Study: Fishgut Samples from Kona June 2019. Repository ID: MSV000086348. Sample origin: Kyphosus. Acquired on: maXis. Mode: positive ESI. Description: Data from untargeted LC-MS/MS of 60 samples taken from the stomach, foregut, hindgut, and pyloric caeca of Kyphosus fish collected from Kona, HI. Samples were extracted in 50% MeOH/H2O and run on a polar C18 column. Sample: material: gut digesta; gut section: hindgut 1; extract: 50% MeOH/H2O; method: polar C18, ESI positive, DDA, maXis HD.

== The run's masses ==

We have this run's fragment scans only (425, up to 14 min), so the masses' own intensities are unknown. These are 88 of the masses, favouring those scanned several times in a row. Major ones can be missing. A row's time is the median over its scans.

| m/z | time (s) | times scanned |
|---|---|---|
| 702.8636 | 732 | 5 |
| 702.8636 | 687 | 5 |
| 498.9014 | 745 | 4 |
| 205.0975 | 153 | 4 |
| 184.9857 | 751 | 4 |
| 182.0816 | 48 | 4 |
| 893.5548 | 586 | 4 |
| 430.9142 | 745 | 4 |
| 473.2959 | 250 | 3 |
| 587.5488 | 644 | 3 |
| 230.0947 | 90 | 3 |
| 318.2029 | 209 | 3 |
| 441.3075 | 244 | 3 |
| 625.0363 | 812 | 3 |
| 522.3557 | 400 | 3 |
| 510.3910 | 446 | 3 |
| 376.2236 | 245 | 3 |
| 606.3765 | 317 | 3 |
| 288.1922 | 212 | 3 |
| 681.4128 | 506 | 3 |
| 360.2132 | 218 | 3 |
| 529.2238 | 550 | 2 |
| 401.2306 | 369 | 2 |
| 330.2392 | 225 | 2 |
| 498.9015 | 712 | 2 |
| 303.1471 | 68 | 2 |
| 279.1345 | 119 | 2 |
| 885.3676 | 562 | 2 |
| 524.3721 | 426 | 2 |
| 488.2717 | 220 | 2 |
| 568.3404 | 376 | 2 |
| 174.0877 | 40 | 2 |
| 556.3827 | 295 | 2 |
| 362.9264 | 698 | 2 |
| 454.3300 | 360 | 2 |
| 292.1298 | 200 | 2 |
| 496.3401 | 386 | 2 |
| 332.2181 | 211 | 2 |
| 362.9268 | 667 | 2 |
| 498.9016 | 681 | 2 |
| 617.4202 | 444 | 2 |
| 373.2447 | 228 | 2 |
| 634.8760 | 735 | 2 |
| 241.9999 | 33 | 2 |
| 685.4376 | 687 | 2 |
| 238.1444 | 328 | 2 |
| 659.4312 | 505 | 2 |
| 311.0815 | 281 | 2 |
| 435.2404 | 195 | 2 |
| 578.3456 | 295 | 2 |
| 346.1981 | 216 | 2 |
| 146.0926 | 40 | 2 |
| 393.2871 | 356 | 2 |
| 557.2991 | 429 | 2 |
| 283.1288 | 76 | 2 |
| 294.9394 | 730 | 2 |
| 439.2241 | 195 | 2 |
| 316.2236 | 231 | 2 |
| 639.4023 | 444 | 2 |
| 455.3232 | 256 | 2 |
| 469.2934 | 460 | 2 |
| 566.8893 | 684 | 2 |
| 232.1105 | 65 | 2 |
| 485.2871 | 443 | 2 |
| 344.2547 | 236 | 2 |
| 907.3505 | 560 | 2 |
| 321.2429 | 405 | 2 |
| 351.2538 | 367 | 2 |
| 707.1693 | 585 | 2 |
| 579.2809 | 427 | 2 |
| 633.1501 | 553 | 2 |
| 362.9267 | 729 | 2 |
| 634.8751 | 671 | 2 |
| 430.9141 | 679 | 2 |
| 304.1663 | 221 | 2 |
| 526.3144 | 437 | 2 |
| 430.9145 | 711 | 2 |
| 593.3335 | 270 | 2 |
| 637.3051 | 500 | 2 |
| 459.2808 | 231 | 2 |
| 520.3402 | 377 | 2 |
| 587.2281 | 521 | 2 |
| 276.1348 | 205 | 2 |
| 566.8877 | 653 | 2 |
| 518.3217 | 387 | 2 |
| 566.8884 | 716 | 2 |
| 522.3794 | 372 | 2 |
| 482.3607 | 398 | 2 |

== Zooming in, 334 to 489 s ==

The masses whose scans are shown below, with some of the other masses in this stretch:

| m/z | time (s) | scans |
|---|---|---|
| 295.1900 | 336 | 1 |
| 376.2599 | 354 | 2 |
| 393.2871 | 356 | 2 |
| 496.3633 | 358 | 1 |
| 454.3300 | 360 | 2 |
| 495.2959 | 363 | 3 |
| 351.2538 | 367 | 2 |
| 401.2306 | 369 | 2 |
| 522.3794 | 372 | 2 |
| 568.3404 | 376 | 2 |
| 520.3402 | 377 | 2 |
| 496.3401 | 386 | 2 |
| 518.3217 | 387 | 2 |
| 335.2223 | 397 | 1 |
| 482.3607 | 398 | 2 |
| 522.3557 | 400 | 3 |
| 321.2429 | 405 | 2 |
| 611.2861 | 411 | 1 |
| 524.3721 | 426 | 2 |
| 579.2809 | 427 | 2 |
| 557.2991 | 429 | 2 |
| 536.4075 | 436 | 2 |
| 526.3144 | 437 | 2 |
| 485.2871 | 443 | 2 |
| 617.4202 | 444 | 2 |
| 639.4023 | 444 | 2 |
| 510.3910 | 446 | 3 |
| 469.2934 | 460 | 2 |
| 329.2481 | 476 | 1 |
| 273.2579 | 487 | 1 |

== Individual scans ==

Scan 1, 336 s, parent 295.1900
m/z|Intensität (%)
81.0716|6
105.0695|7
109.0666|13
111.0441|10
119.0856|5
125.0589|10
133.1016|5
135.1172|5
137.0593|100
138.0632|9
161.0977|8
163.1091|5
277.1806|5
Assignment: Ion C17H27O4+, likely [M+H]+ of C17H26O4; structure open. Estimated probability 0.92.
Peak formulas, by exact mass:
- 277.1806 = C17H25O3+
- 137.0593 = C8H9O2+
- 135.1172 = C10H15+
- 133.1016 = C10H13+
- 125.0589 = C7H9O2+
- 119.0856 = C9H11+
- 111.0441 = C6H7O2+
- 105.0695 = C8H9+

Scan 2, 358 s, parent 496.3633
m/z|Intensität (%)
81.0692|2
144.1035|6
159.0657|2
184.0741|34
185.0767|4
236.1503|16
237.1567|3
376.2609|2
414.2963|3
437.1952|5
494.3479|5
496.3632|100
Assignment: Level 3: LDGTS 18:3 | C28H49NO6 | [M+H]+. Double-bond position and branching are not determined.
Peak formulas, by exact mass:
- 496.3632 = C28H50NO6+ (precursor)
- 236.1503 = C10H22NO5+
- 159.0657 = C7H11O4+
- 81.0692 = C6H9+

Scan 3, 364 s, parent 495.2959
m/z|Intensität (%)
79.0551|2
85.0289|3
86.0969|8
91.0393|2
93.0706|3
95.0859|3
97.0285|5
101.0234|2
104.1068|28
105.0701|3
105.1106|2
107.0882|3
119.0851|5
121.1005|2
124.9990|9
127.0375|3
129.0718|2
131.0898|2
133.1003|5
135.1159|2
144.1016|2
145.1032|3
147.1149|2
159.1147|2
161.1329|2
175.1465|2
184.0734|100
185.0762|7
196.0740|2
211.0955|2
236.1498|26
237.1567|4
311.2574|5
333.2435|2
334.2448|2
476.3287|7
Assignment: Fragments with one fitting formula: 119.0851 C9H11+, 104.1068 C5H14NO+, 86.0969 C5H12N+. No formula scored well. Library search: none.

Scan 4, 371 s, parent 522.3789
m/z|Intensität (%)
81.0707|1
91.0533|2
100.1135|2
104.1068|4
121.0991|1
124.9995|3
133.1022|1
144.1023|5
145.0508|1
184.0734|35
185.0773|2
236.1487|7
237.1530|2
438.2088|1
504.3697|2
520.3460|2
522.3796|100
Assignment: [M+H]+ of LDGTS 20:4, C30H51NO6 (rule-based lipid annotation). The chain is known only by its carbons and double bonds.
Peak formulas, by exact mass:
- 522.3796 = C30H52NO6+ (precursor)
- 504.3697 = C30H50NO5+
- 236.1487 = C10H22NO5+
- 144.1023 = C7H14NO2+

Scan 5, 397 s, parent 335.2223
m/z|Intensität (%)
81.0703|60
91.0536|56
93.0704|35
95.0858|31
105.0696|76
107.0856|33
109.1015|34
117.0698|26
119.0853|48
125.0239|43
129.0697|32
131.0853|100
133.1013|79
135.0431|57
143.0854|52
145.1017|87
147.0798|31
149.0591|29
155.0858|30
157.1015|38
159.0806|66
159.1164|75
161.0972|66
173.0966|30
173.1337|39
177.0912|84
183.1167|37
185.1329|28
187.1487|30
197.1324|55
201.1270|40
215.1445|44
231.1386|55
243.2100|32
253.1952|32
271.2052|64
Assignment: The ion is C20H31O4+. Estimated probability 1.00.
Peak formulas, by exact mass:
- 271.2052 = C19H27O+
- 253.1952 = C19H25+
- 243.2100 = C18H27+
- 231.1386 = C15H19O2+
- 201.1270 = C14H17O+
- 187.1487 = C14H19+
- 185.1329 = C14H17+
- 183.1167 = C14H15+
- 177.0912 = C11H13O2+
- 173.0966 = C12H13O+
- 161.0972 = C11H13O+
- 159.1164 = C12H15+
- 159.0806 = C11H11O+
- 157.1015 = C12H13+
- 155.0858 = C12H11+
- 149.0591 = C9H9O2+
- 147.0798 = C10H11O+
- 145.1017 = C11H13+
- 143.0854 = C11H11+
- 133.1013 = C10H13+
- 131.0853 = C10H11+
- 129.0697 = C10H9+
- 125.0239 = C6H5O3+
- 119.0853 = C9H11+
- 117.0698 = C9H9+
- 109.1015 = C8H13+
- 107.0856 = C8H11+
- 105.0696 = C8H9+
- 95.0858 = C7H11+
- 93.0704 = C7H9+
- 91.0536 = C7H7+
- 81.0703 = C6H9+

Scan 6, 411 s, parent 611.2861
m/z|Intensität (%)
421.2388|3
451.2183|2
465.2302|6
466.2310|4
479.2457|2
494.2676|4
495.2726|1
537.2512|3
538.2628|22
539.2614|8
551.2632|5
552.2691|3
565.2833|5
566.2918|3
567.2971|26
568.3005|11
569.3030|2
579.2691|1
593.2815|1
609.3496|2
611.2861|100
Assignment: Ion C35H39N4O6+, likely [M+H]+ of C35H38N4O6; structure open.

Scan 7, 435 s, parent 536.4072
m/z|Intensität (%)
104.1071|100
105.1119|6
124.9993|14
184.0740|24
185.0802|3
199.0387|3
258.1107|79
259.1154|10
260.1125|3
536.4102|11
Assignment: The ion is C28H59NO6P+. Estimated probability 0.92. Likely class: Glycerophospholipids.
Peak formulas, by exact mass:
- 536.4102 = C28H59NO6P+ (precursor)
- 258.1107 = C8H21NO6P+
- 184.0740 = C5H15NO4P+
- 124.9993 = C2H6O4P+
- 104.1071 = C5H14NO+

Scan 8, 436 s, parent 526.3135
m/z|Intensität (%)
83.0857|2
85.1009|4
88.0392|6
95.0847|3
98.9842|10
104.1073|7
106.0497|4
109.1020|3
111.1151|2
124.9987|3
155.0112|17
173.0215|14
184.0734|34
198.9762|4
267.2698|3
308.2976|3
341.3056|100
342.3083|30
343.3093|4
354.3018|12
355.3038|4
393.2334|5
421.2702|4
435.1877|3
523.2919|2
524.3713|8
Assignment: Lipid LPS 18:0 (C24H48NO9P, [M+H]+); chains and positions are not fixed. Estimated probability 0.93.
Peak formulas, by exact mass:
- 421.2702 = C21H42O6P+
- 354.3018 = C21H40NO3+
- 341.3056 = C21H41O3+
- 184.0734 = C5H15NO4P+
- 173.0215 = C3H10O6P+
- 155.0112 = C3H8O5P+
- 106.0497 = C3H8NO3+
- 104.1073 = C5H14NO+
- 98.9842 = H4O4P+
- 88.0392 = C3H6NO2+
- 85.1009 = C6H13+

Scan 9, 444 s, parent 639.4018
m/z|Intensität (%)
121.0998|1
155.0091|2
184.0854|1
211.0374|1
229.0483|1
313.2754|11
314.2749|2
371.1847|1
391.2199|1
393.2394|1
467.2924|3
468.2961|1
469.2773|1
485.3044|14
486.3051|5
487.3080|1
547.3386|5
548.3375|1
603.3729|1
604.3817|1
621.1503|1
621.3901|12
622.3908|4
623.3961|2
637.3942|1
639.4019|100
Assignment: Ion C40H56NaO5+, likely [M+Na]+ of C40H56O5; structure open. Estimated probability 0.96. Likely class: Prenol lipids.
Peak formulas, by exact mass:
- 639.4019 = C40H56NaO5+ (precursor)
- 621.3901 = C40H54NaO4+
- 547.3386 = C33H48NaO5+
- 467.2924 = C31H40NaO2+
- 393.2394 = C24H34NaO3+
- 313.2754 = C19H37O3+
- 229.0483 = C11H10NaO4+
- 211.0374 = C11H8NaO3+
Possible structures for C40H56O5 [M+Na]+ (probability):
- Fucoxanthinol, CC(C=C=C1C(C)(C)CC(O)CC1(C)O)=CC=CC(C)=CC=CC=C(C)C=CC=C(C)C(=O)CC12OC1(C)CC(O)CC2(C)C, p=0.29
- Allenicmytiloxanthin, CC(C=C=C1C(C)(C)CC(O)CC1(C)O)=CC=CC(C)=CC=CC=C(C)C=CC=C(C)C(O)=CC(=O)C1(C)CC(O)CC1(C)C, p=0.03
- none of these, p=0.68

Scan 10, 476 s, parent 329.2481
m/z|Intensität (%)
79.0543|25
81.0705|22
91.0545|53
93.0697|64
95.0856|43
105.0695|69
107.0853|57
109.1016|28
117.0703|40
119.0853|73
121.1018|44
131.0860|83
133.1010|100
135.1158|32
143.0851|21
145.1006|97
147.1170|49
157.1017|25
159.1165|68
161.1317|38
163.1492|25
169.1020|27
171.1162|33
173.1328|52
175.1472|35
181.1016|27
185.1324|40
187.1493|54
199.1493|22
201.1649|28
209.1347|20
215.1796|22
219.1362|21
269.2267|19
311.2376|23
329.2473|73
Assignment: The ion is C22H33O2+. Estimated probability 1.00. Likely class: Fatty Acyls.
Peak formulas, by exact mass:
- 329.2473 = C22H33O2+ (precursor)
- 311.2376 = C22H31O+
- 269.2267 = C20H29+
- 215.1796 = C16H23+
- 201.1649 = C15H21+
- 199.1493 = C15H19+
- 187.1493 = C14H19+
- 185.1324 = C14H17+
- 173.1328 = C13H17+
- 171.1162 = C13H15+
- 169.1020 = C13H13+
- 163.1492 = C12H19+
- 159.1165 = C12H15+
- 157.1017 = C12H13+
- 147.1170 = C11H15+
- 145.1006 = C11H13+
- 143.0851 = C11H11+
- 133.1010 = C10H13+
- 131.0860 = C10H11+
- 121.1018 = C9H13+
- 119.0853 = C9H11+
- 117.0703 = C9H9+
- 109.1016 = C8H13+
- 107.0853 = C8H11+
- 105.0695 = C8H9+
- 95.0856 = C7H11+
- 93.0697 = C7H9+
- 91.0545 = C7H7+
- 81.0705 = C6H9+
- 79.0543 = C6H7+

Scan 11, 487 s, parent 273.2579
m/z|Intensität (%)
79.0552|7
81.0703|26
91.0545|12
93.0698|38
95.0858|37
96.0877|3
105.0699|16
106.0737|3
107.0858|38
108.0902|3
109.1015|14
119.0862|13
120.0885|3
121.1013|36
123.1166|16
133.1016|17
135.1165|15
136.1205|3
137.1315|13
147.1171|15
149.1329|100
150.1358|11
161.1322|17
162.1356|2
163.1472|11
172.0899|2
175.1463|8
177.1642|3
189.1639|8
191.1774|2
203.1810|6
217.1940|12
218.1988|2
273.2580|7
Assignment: The ion is C20H33+. Estimated probability 1.00.
Peak formulas, by exact mass:
- 273.2580 = C20H33+ (precursor)
- 189.1639 = C14H21+
- 161.1322 = C12H17+
- 149.1329 = C11H17+
- 147.1171 = C11H15+
- 135.1165 = C10H15+
- 133.1016 = C10H13+
- 123.1166 = C9H15+
- 121.1013 = C9H13+
- 119.0862 = C9H11+
- 109.1015 = C8H13+
- 107.0858 = C8H11+
- 105.0699 = C8H9+
- 95.0858 = C7H11+
- 93.0698 = C7H9+
- 91.0545 = C7H7+
- 81.0703 = C6H9+
- 79.0552 = C6H7+

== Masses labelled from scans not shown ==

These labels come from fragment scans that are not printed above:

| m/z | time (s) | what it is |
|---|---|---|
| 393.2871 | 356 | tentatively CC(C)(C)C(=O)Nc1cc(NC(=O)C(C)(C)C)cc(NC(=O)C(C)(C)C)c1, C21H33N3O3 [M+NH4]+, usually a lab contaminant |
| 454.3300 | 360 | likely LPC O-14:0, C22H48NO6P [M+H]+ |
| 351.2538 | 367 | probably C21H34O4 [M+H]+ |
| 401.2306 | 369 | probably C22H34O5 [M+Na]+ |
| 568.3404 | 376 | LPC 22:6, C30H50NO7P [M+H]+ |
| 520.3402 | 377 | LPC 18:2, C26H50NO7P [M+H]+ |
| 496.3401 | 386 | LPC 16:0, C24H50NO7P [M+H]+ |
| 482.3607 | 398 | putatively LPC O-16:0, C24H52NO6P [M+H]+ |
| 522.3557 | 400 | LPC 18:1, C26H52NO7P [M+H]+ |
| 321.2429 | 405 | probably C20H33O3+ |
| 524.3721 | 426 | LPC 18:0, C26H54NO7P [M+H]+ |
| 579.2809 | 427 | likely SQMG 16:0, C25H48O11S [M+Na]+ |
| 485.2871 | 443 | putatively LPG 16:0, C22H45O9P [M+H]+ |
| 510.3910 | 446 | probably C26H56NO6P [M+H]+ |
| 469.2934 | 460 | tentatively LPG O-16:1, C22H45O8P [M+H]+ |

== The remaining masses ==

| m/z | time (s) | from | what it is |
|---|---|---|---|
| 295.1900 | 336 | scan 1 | probably C17H26O4 [M+H]+ |
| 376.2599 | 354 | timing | probably [M+H]+ of the molecule that gives 393.2871 (C21H33N3O3), usually a lab contaminant |
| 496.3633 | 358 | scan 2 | LDGTS 18:3, C28H49NO6 [M+H]+ |
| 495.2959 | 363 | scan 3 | unassigned |
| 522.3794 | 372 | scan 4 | LDGTS 20:4, C30H51NO6 [M+H]+ |
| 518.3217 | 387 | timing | probably [M+Na]+ of the molecule that gives 496.3401 (LPC 16:0) |
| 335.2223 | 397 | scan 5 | C20H31O4+ |
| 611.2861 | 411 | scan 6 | probably C35H38N4O6 [M+H]+ |
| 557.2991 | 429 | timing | probably [M+H]+ of the molecule that gives 579.2809 (likely SQMG 16:0) |
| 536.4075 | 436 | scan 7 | C28H59NO6P+ |
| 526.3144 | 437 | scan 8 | LPS 18:0, C24H48NO9P [M+H]+ |
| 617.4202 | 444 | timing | probably [M+H]+ of the molecule that gives 639.4023 (C40H56O5) |
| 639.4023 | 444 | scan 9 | probably C40H56O5 [M+Na]+ |
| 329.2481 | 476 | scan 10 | C22H33O2+ |
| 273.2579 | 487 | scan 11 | C20H33+ |

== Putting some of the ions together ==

- At 356 s, 2 masses probably come from one molecule, tentatively CC(C)(C)C(=O)Nc1cc(NC(=O)C(C)(C)C)cc(NC(=O)C(C)(C)C)c1 (C21H33N3O3), usually a lab contaminant: 393.2871 [M+NH4]+ and 376.2599 [M+H]+.
- At 386 s, 2 masses probably come from one molecule, LPC 16:0 (C24H50NO7P): 496.3401 [M+H]+ and 518.3217 [M+Na]+.
- At 427 s, 2 masses probably come from one molecule, likely SQMG 16:0 (C25H48O11S): 579.2809 [M+Na]+ and 557.2991 [M+H]+.
- At 444 s, 2 masses probably come from one molecule, C40H56O5: 639.4023 [M+Na]+ and 617.4202 [M+H]+.